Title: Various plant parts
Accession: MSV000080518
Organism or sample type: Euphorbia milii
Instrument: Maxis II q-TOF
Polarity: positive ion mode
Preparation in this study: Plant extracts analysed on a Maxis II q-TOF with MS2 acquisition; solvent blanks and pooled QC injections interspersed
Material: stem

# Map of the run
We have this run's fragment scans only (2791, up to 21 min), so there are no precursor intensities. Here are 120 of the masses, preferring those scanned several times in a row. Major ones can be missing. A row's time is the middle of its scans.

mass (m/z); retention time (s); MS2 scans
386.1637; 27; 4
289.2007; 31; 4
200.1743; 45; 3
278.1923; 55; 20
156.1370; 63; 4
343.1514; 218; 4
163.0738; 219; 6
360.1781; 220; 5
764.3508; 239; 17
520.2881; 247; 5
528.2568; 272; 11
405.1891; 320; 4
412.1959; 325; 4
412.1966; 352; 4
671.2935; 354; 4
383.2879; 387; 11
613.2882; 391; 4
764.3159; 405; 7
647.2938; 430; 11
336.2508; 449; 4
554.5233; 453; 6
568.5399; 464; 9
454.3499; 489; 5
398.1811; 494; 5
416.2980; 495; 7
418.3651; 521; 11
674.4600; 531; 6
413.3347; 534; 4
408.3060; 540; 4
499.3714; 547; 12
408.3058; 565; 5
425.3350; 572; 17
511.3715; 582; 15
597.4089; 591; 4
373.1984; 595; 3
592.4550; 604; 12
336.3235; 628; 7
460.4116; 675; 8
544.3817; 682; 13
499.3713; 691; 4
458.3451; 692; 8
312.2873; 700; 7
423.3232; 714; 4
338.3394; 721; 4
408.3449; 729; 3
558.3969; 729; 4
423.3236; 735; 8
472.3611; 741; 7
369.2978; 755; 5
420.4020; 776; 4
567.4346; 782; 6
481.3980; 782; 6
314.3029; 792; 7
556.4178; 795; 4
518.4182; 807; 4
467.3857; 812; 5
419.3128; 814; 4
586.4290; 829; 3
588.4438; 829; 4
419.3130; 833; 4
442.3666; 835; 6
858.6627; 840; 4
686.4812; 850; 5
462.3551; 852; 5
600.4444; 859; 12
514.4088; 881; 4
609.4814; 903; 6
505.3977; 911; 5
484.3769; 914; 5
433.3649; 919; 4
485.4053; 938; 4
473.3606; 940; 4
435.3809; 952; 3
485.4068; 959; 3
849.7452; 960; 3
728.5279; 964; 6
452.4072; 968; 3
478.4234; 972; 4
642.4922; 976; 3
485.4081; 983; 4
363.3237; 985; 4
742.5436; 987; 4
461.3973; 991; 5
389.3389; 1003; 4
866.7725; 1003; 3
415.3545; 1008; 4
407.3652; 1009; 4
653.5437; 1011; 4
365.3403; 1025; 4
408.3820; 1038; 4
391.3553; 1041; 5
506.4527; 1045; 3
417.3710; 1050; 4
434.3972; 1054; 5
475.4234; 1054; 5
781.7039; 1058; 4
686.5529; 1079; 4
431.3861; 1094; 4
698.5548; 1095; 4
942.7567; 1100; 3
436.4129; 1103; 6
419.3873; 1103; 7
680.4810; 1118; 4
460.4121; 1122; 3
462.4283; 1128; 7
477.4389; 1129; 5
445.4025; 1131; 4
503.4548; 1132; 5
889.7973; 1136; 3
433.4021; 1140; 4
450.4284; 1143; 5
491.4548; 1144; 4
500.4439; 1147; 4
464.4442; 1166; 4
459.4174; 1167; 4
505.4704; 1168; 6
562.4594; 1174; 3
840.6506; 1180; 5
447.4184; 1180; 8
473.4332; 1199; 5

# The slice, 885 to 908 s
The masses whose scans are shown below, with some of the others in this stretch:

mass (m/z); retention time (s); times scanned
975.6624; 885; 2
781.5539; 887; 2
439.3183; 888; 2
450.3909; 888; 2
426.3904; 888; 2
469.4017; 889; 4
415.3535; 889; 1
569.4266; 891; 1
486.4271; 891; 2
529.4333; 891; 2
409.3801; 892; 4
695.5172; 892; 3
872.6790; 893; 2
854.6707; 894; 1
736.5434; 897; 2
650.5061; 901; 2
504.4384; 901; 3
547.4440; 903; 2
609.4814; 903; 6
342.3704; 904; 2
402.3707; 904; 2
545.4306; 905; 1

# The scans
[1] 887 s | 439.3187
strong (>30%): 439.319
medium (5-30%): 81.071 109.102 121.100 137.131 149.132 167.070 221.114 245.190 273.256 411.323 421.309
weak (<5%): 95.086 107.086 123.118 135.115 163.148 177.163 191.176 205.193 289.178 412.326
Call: The ion is C29H43O3+.
Possible structures for C29H42O3 [M+H]+ (probability):
  CC(C)=CCCC(C)=CCCC(C)=CCCC1(C)CCc2c(C=O)c(O)c(C)c(C)c2O1 17%
  CC(C)=CCCC(C)=CCCC(C)=CCCC1(C)CCc2c(C)c(OC=O)cc(C)c2O1 3%
  CC(C)=CCCC(C)=CCCC(C)=CCCC1(C)CCc2c(C)c(O)c(C=O)c(C)c2O1 3%
  not listed 77%
Annotated peaks:
  81.071 C6H9+
  95.086 C7H11+
  107.086 C8H11+
  109.102 C8H13+
  121.100 C9H13+
  123.118 C9H15+
  135.115 C10H15+
  137.131 C10H17+
  149.132 C11H17+
  163.148 C12H19+
  167.070 C9H11O3+
  177.163 C13H21+
  205.193 C15H25+
  221.114 C13H17O3+
  245.190 C17H25O+
  273.256 C20H33+
  289.178 C18H25O3+
  411.323 C28H43O2+ (CO lost)
  421.309 C29H41O2+ (H2O lost)
  439.319 C29H43O3+ (precursor)

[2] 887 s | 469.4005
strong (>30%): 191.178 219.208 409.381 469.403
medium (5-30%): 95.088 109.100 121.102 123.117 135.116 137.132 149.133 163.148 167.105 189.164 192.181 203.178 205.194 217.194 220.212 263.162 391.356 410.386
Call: The ion is C32H53O2+. Class: Prenol lipids.
Annotated peaks:
  109.100 C8H13+
  121.102 C9H13+
  123.117 C9H15+
  135.116 C10H15+
  137.132 C10H17+
  149.133 C11H17+
  163.148 C12H19+
  167.105 C10H15O2+
  189.164 C14H21+
  191.178 C14H23+
  203.178 C15H23+
  205.194 C15H25+
  217.194 C16H25+
  219.208 C16H27+
  391.356 C26H47O2+ (C6H6 lost)
  409.381 C30H49+ (C2H4O2 lost)
  469.403 C32H53O2+ (precursor)

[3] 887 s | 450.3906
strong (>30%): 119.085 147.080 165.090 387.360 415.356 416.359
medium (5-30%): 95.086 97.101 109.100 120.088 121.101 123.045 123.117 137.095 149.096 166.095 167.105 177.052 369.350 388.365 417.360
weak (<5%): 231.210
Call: Best ion formula, uncertain: C28H52NO3+. Another ion of the same compound would help confirm this.
Annotated peaks:
  95.086 C7H11+
  97.101 C7H13+
  109.100 C8H13+
  119.085 C9H11+
  121.101 C9H13+
  123.045 C7H7O2+
  123.117 C9H15+
  137.095 C9H13O+
  147.080 C10H11O+
  149.096 C10H13O+
  165.090 C10H13O2+
  167.105 C10H15O2+
  231.210 C17H27+
  369.350 C27H45+
  387.360 C27H47O+ (CH5NO2 lost)
  415.356 C28H47O2+ (H2O + NH3 lost)

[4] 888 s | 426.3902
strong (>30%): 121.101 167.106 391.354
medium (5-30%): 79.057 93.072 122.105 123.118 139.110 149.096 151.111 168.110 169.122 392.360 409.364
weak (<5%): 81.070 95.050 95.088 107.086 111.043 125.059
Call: Tentative formulas, best first: C26H52NO3+, score 0.56. Assuming C26H52NO3+: peaks explained: 409.364 C26H49O3+, 391.354 C26H47O2+, 169.122 C10H17O2+, 167.106 C10H15O2+, 151.111 C10H15O+, 149.096 C10H13O+, 139.110 C9H15O+, 125.059 C7H9O2+, 123.118 C9H15+, 121.101 C9H13+, 111.043 C6H7O2+, 81.070 C6H9+. Neutral losses: H2O + NH3 to 391.354.

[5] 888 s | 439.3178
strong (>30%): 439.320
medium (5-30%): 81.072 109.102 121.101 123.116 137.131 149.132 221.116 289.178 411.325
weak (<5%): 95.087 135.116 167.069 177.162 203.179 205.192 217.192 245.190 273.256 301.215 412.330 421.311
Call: The ion is C29H43O3+.
Possible structures for C29H42O3 [M+H]+ (probability):
  CC(C)=CCCC(C)=CCCC(C)=CCCC1(C)CCc2c(C=O)c(O)c(C)c(C)c2O1 17%
  CC(C)=CCCC(C)=CCCC(C)=CCCC1(C)CCc2c(C)c(OC=O)cc(C)c2O1 3%
  CC(C)=CCCC(C)=CCCC(C)=CCCC1(C)CCc2c(C)c(O)c(C=O)c(C)c2O1 3%
  not listed 77%
Annotated peaks:
  95.087 C7H11+
  109.102 C8H13+
  121.101 C9H13+
  123.116 C9H15+
  135.116 C10H15+
  137.131 C10H17+
  149.132 C11H17+
  167.069 C9H11O3+
  177.162 C13H21+
  203.179 C15H23+
  217.192 C16H25+
  221.116 C13H17O3+
  245.190 C17H25O+
  273.256 C20H33+
  289.178 C18H25O3+
  301.215 C20H29O2+
  411.325 C28H43O2+ (CO lost)
  421.311 C29H41O2+ (H2O lost)
  439.320 C29H43O3+ (precursor)

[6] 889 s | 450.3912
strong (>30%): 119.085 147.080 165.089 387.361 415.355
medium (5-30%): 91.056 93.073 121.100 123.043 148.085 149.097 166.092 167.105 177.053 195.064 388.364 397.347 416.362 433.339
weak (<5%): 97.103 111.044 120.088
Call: Tentative formulas, best first: C28H52NO3+, score 0.43. Neutral losses: H2O + NH3 to 415.355.

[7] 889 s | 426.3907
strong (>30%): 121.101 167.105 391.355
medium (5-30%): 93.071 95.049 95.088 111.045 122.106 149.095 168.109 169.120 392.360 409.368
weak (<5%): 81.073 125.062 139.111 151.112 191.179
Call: Tentative formulas, best first: C26H52NO3+, score 0.61. Top candidate: [M+H]+ of C26H51NO3. Assuming C26H52NO3+: assigned ions: 409.368 C26H49O3+, 391.355 C26H47O2+, 169.120 C10H17O2+, 167.105 C10H15O2+, 151.112 C10H15O+, 149.095 C10H13O+, 139.111 C9H15O+, 121.101 C9H13+, 111.045 C6H7O2+, 95.049 C6H7O+, 93.071 C7H9+. Neutral losses: H2O + NH3 to 391.355.

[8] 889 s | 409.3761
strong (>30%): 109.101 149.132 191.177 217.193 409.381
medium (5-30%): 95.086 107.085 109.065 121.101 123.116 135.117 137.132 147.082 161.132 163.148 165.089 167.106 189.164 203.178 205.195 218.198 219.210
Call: Tentative formulas, best first: C25H49N2O2+, score 0.33. Low-mass fragments fit 95.086 C7H11+.

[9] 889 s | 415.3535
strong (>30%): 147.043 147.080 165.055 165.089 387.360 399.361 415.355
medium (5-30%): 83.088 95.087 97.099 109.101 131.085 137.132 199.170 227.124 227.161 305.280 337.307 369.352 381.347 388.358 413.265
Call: Best ion formula, uncertain: C28H47O2+. A better scan would help confirm this.
Annotated peaks:
  95.087 C7H11+
  97.099 C7H13+
  109.101 C8H13+
  131.085 C10H11+
  137.132 C10H17+
  147.043 C9H7O2+
  147.080 C10H11O+
  165.089 C10H13O2+
  199.170 C12H23O2+
  305.280 C21H37O+
  337.307 C22H41O2+ (C6H6 lost)
  369.352 C27H45+ (CH2O2 lost)
  387.360 C27H47O+ (CO lost)
  415.355 C28H47O2+ (precursor)

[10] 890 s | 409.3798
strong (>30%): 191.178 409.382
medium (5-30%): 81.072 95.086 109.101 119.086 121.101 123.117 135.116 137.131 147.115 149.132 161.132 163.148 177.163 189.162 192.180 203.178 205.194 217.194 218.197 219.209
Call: The ion is C30H49+.
Annotated peaks:
  95.086 C7H11+
  109.101 C8H13+
  119.086 C9H11+
  121.101 C9H13+
  123.117 C9H15+
  135.116 C10H15+
  137.131 C10H17+
  147.115 C11H15+
  149.132 C11H17+
  161.132 C12H17+
  163.148 C12H19+
  177.163 C13H21+
  189.162 C14H21+
  191.178 C14H23+
  203.178 C15H23+
  205.194 C15H25+
  217.194 C16H25+
  219.209 C16H27+
  409.382 C30H49+ (precursor)

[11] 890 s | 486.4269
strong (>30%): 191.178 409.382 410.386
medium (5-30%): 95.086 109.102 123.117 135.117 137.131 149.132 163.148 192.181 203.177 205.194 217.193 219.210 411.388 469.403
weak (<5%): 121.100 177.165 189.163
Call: C32H56NO2+; most likely C32H52O2 as [M+NH4]+. No structure assigned.
Possible structures for C32H52O2 [M+NH4]+ (probability):
  lupeol acetate, C=C(C)C1CCC2(C)CCC3(C)C(CCC4C5(C)CCC(OC(C)=O)C(C)(C)C5CCC43C)C12 19%
  taraxasterol acetate, C=C1CCC2(C)CCC3(C)C(CCC4C5(C)CCC(OC(C)=O)C(C)(C)C5CCC43C)C2C1C 12%
  Germanicol acetate, CC(=O)OC1CCC2(C)C(CCC3(C)C2CCC2C4=CC(C)(C)CCC4(C)CCC23C)C1(C)C 9%
  not listed 60%
Annotated peaks:
  95.086 C7H11+
  109.102 C8H13+
  123.117 C9H15+
  135.117 C10H15+
  137.131 C10H17+
  149.132 C11H17+
  163.148 C12H19+
  177.165 C13H21+
  189.163 C14H21+
  191.178 C14H23+
  203.177 C15H23+
  205.194 C15H25+
  217.193 C16H25+
  219.210 C16H27+
  409.382 C30H49+ (C2H7NO2 lost)
  469.403 C32H53O2+ (NH3 lost)

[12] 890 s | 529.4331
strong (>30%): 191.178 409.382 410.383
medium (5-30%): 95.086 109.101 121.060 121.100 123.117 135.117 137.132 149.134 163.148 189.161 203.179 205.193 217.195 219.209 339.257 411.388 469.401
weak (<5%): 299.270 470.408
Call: Tentative formulas, best first: C33H57N2O3+, score 0.10; C28H57N4O5+, score 0.08. Low-mass fragments fit 123.117 C9H15+, 95.086 C7H11+.

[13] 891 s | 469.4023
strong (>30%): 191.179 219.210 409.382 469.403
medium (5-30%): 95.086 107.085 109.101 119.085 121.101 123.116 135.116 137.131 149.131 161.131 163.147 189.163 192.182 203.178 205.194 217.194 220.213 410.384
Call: The ion is C32H53O2+. Class: Prenol lipids.
Annotated peaks:
  95.086 C7H11+
  107.085 C8H11+
  109.101 C8H13+
  119.085 C9H11+
  121.101 C9H13+
  123.116 C9H15+
  135.116 C10H15+
  137.131 C10H17+
  149.131 C11H17+
  161.131 C12H17+
  163.147 C12H19+
  189.163 C14H21+
  191.179 C14H23+
  203.178 C15H23+
  205.194 C15H25+
  217.194 C16H25+
  219.210 C16H27+
  409.382 C30H49+ (C2H4O2 lost)
  469.403 C32H53O2+ (precursor)

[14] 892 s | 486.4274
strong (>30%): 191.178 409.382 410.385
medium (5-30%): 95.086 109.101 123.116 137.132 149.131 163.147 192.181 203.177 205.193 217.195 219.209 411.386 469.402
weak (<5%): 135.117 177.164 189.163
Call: C32H56NO2+; most likely C32H52O2 as [M+NH4]+. No structure assigned.
Possible structures for C32H52O2 [M+NH4]+ (probability):
  lupeol acetate, C=C(C)C1CCC2(C)CCC3(C)C(CCC4C5(C)CCC(OC(C)=O)C(C)(C)C5CCC43C)C12 19%
  taraxasterol acetate, C=C1CCC2(C)CCC3(C)C(CCC4C5(C)CCC(OC(C)=O)C(C)(C)C5CCC43C)C2C1C 12%
  Germanicol acetate, CC(=O)OC1CCC2(C)C(CCC3(C)C2CCC2C4=CC(C)(C)CCC4(C)CCC23C)C1(C)C 9%
  not listed 60%
Annotated peaks:
  95.086 C7H11+
  109.101 C8H13+
  123.116 C9H15+
  135.117 C10H15+
  137.132 C10H17+
  149.131 C11H17+
  163.147 C12H19+
  177.164 C13H21+
  189.163 C14H21+
  191.178 C14H23+
  203.177 C15H23+
  205.193 C15H25+
  217.195 C16H25+
  219.209 C16H27+
  409.382 C30H49+ (C2H7NO2 lost)
  469.402 C32H53O2+ (NH3 lost)

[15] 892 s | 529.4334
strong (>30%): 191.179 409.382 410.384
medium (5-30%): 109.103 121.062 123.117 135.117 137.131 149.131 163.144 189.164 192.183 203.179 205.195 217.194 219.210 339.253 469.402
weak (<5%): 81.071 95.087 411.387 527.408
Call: Tentative formulas, best first: C33H57N2O3+, score 0.15; C28H57N4O5+, score 0.08. Low-mass fragments fit 135.117 C10H15+, 109.103 C8H13+.

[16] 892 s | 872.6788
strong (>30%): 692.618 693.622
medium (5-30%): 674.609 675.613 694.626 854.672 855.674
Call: [M+H]+ of HexCer 43:2;O5, C49H93NO11.
Annotated peaks:
  674.609 C43H80NO4+
  692.618 C43H82NO5+
  854.672 C49H92NO10+ (H2O lost)

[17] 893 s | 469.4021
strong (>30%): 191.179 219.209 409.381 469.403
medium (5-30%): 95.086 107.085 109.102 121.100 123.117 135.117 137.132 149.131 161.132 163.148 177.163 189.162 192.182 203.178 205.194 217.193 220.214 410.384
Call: The ion is C32H53O2+. Class: Prenol lipids.
Annotated peaks:
  95.086 C7H11+
  107.085 C8H11+
  109.102 C8H13+
  121.100 C9H13+
  123.117 C9H15+
  135.117 C10H15+
  137.132 C10H17+
  149.131 C11H17+
  161.132 C12H17+
  163.148 C12H19+
  177.163 C13H21+
  189.162 C14H21+
  191.179 C14H23+
  203.178 C15H23+
  205.194 C15H25+
  217.193 C16H25+
  219.209 C16H27+
  409.381 C30H49+ (C2H4O2 lost)
  469.403 C32H53O2+ (precursor)

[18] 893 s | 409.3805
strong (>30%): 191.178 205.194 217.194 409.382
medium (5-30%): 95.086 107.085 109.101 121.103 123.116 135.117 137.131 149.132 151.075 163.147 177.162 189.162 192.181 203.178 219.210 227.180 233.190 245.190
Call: The ion is C30H49+.
Annotated peaks:
  95.086 C7H11+
  107.085 C8H11+
  109.101 C8H13+
  121.103 C9H13+
  123.116 C9H15+
  135.117 C10H15+
  137.131 C10H17+
  149.132 C11H17+
  163.147 C12H19+
  177.162 C13H21+
  189.162 C14H21+
  191.178 C14H23+
  203.178 C15H23+
  205.194 C15H25+
  217.194 C16H25+
  219.210 C16H27+
  227.180 C17H23+
  409.382 C30H49+ (precursor)

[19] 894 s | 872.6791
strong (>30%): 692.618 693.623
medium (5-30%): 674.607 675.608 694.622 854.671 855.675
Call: [M+H]+ of HexCer 43:2;O5, C49H93NO11.
Annotated peaks:
  674.607 C43H80NO4+
  692.618 C43H82NO5+
  693.623 C47H81O3+
  854.671 C49H92NO10+ (H2O lost)

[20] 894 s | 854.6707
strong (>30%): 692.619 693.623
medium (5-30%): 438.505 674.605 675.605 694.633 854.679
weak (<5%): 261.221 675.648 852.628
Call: Comes out with scan 16, and together they fit one molecule, C49H93NO11, as [M+H]+ there and [M+H-H2O]+ here. Going by this scan only: A weak lead: HexCer 43:3;O4, C49H91NO10, [M+H]+.
Annotated peaks:
  438.505 C30H64N+
  674.605 C43H80NO4+
  692.619 C43H82NO5+
  694.633 C43H84NO5+
  854.679 C49H92NO10+ (precursor)

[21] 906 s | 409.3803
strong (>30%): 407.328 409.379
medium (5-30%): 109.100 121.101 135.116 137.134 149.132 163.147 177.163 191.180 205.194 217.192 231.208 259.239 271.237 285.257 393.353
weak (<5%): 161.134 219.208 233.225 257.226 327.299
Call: The ion is C30H49+. A better scan would help confirm this.

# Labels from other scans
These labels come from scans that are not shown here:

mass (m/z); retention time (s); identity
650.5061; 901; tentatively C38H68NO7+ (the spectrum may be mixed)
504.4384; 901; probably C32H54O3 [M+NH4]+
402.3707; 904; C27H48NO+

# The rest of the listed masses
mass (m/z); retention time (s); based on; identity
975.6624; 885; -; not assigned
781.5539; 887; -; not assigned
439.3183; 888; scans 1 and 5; C29H43O3+
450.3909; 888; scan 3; tentatively C28H52NO3+
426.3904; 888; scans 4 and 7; not assigned
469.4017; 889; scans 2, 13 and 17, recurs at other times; C32H53O2+ (perhaps background, or a peak's tail)
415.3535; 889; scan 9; tentatively C28H47O2+
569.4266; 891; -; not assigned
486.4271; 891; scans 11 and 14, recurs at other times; probably C32H52O2 [M+NH4]+ (perhaps background, or a peak's tail)
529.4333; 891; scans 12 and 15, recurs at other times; not assigned (perhaps background, or a peak's tail)
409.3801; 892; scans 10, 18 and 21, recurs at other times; C30H49+ (perhaps background, or a peak's tail)
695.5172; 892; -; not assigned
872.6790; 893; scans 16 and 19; HexCer 43:2;O5, C49H93NO11 [M+H]+
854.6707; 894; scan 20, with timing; tentatively HexCer 43:3;O4, C49H91NO10 [M+H]+, though it may just be [M+H-H2O]+ of the molecule that gives 872.6790 (HexCer 43:2;O5)
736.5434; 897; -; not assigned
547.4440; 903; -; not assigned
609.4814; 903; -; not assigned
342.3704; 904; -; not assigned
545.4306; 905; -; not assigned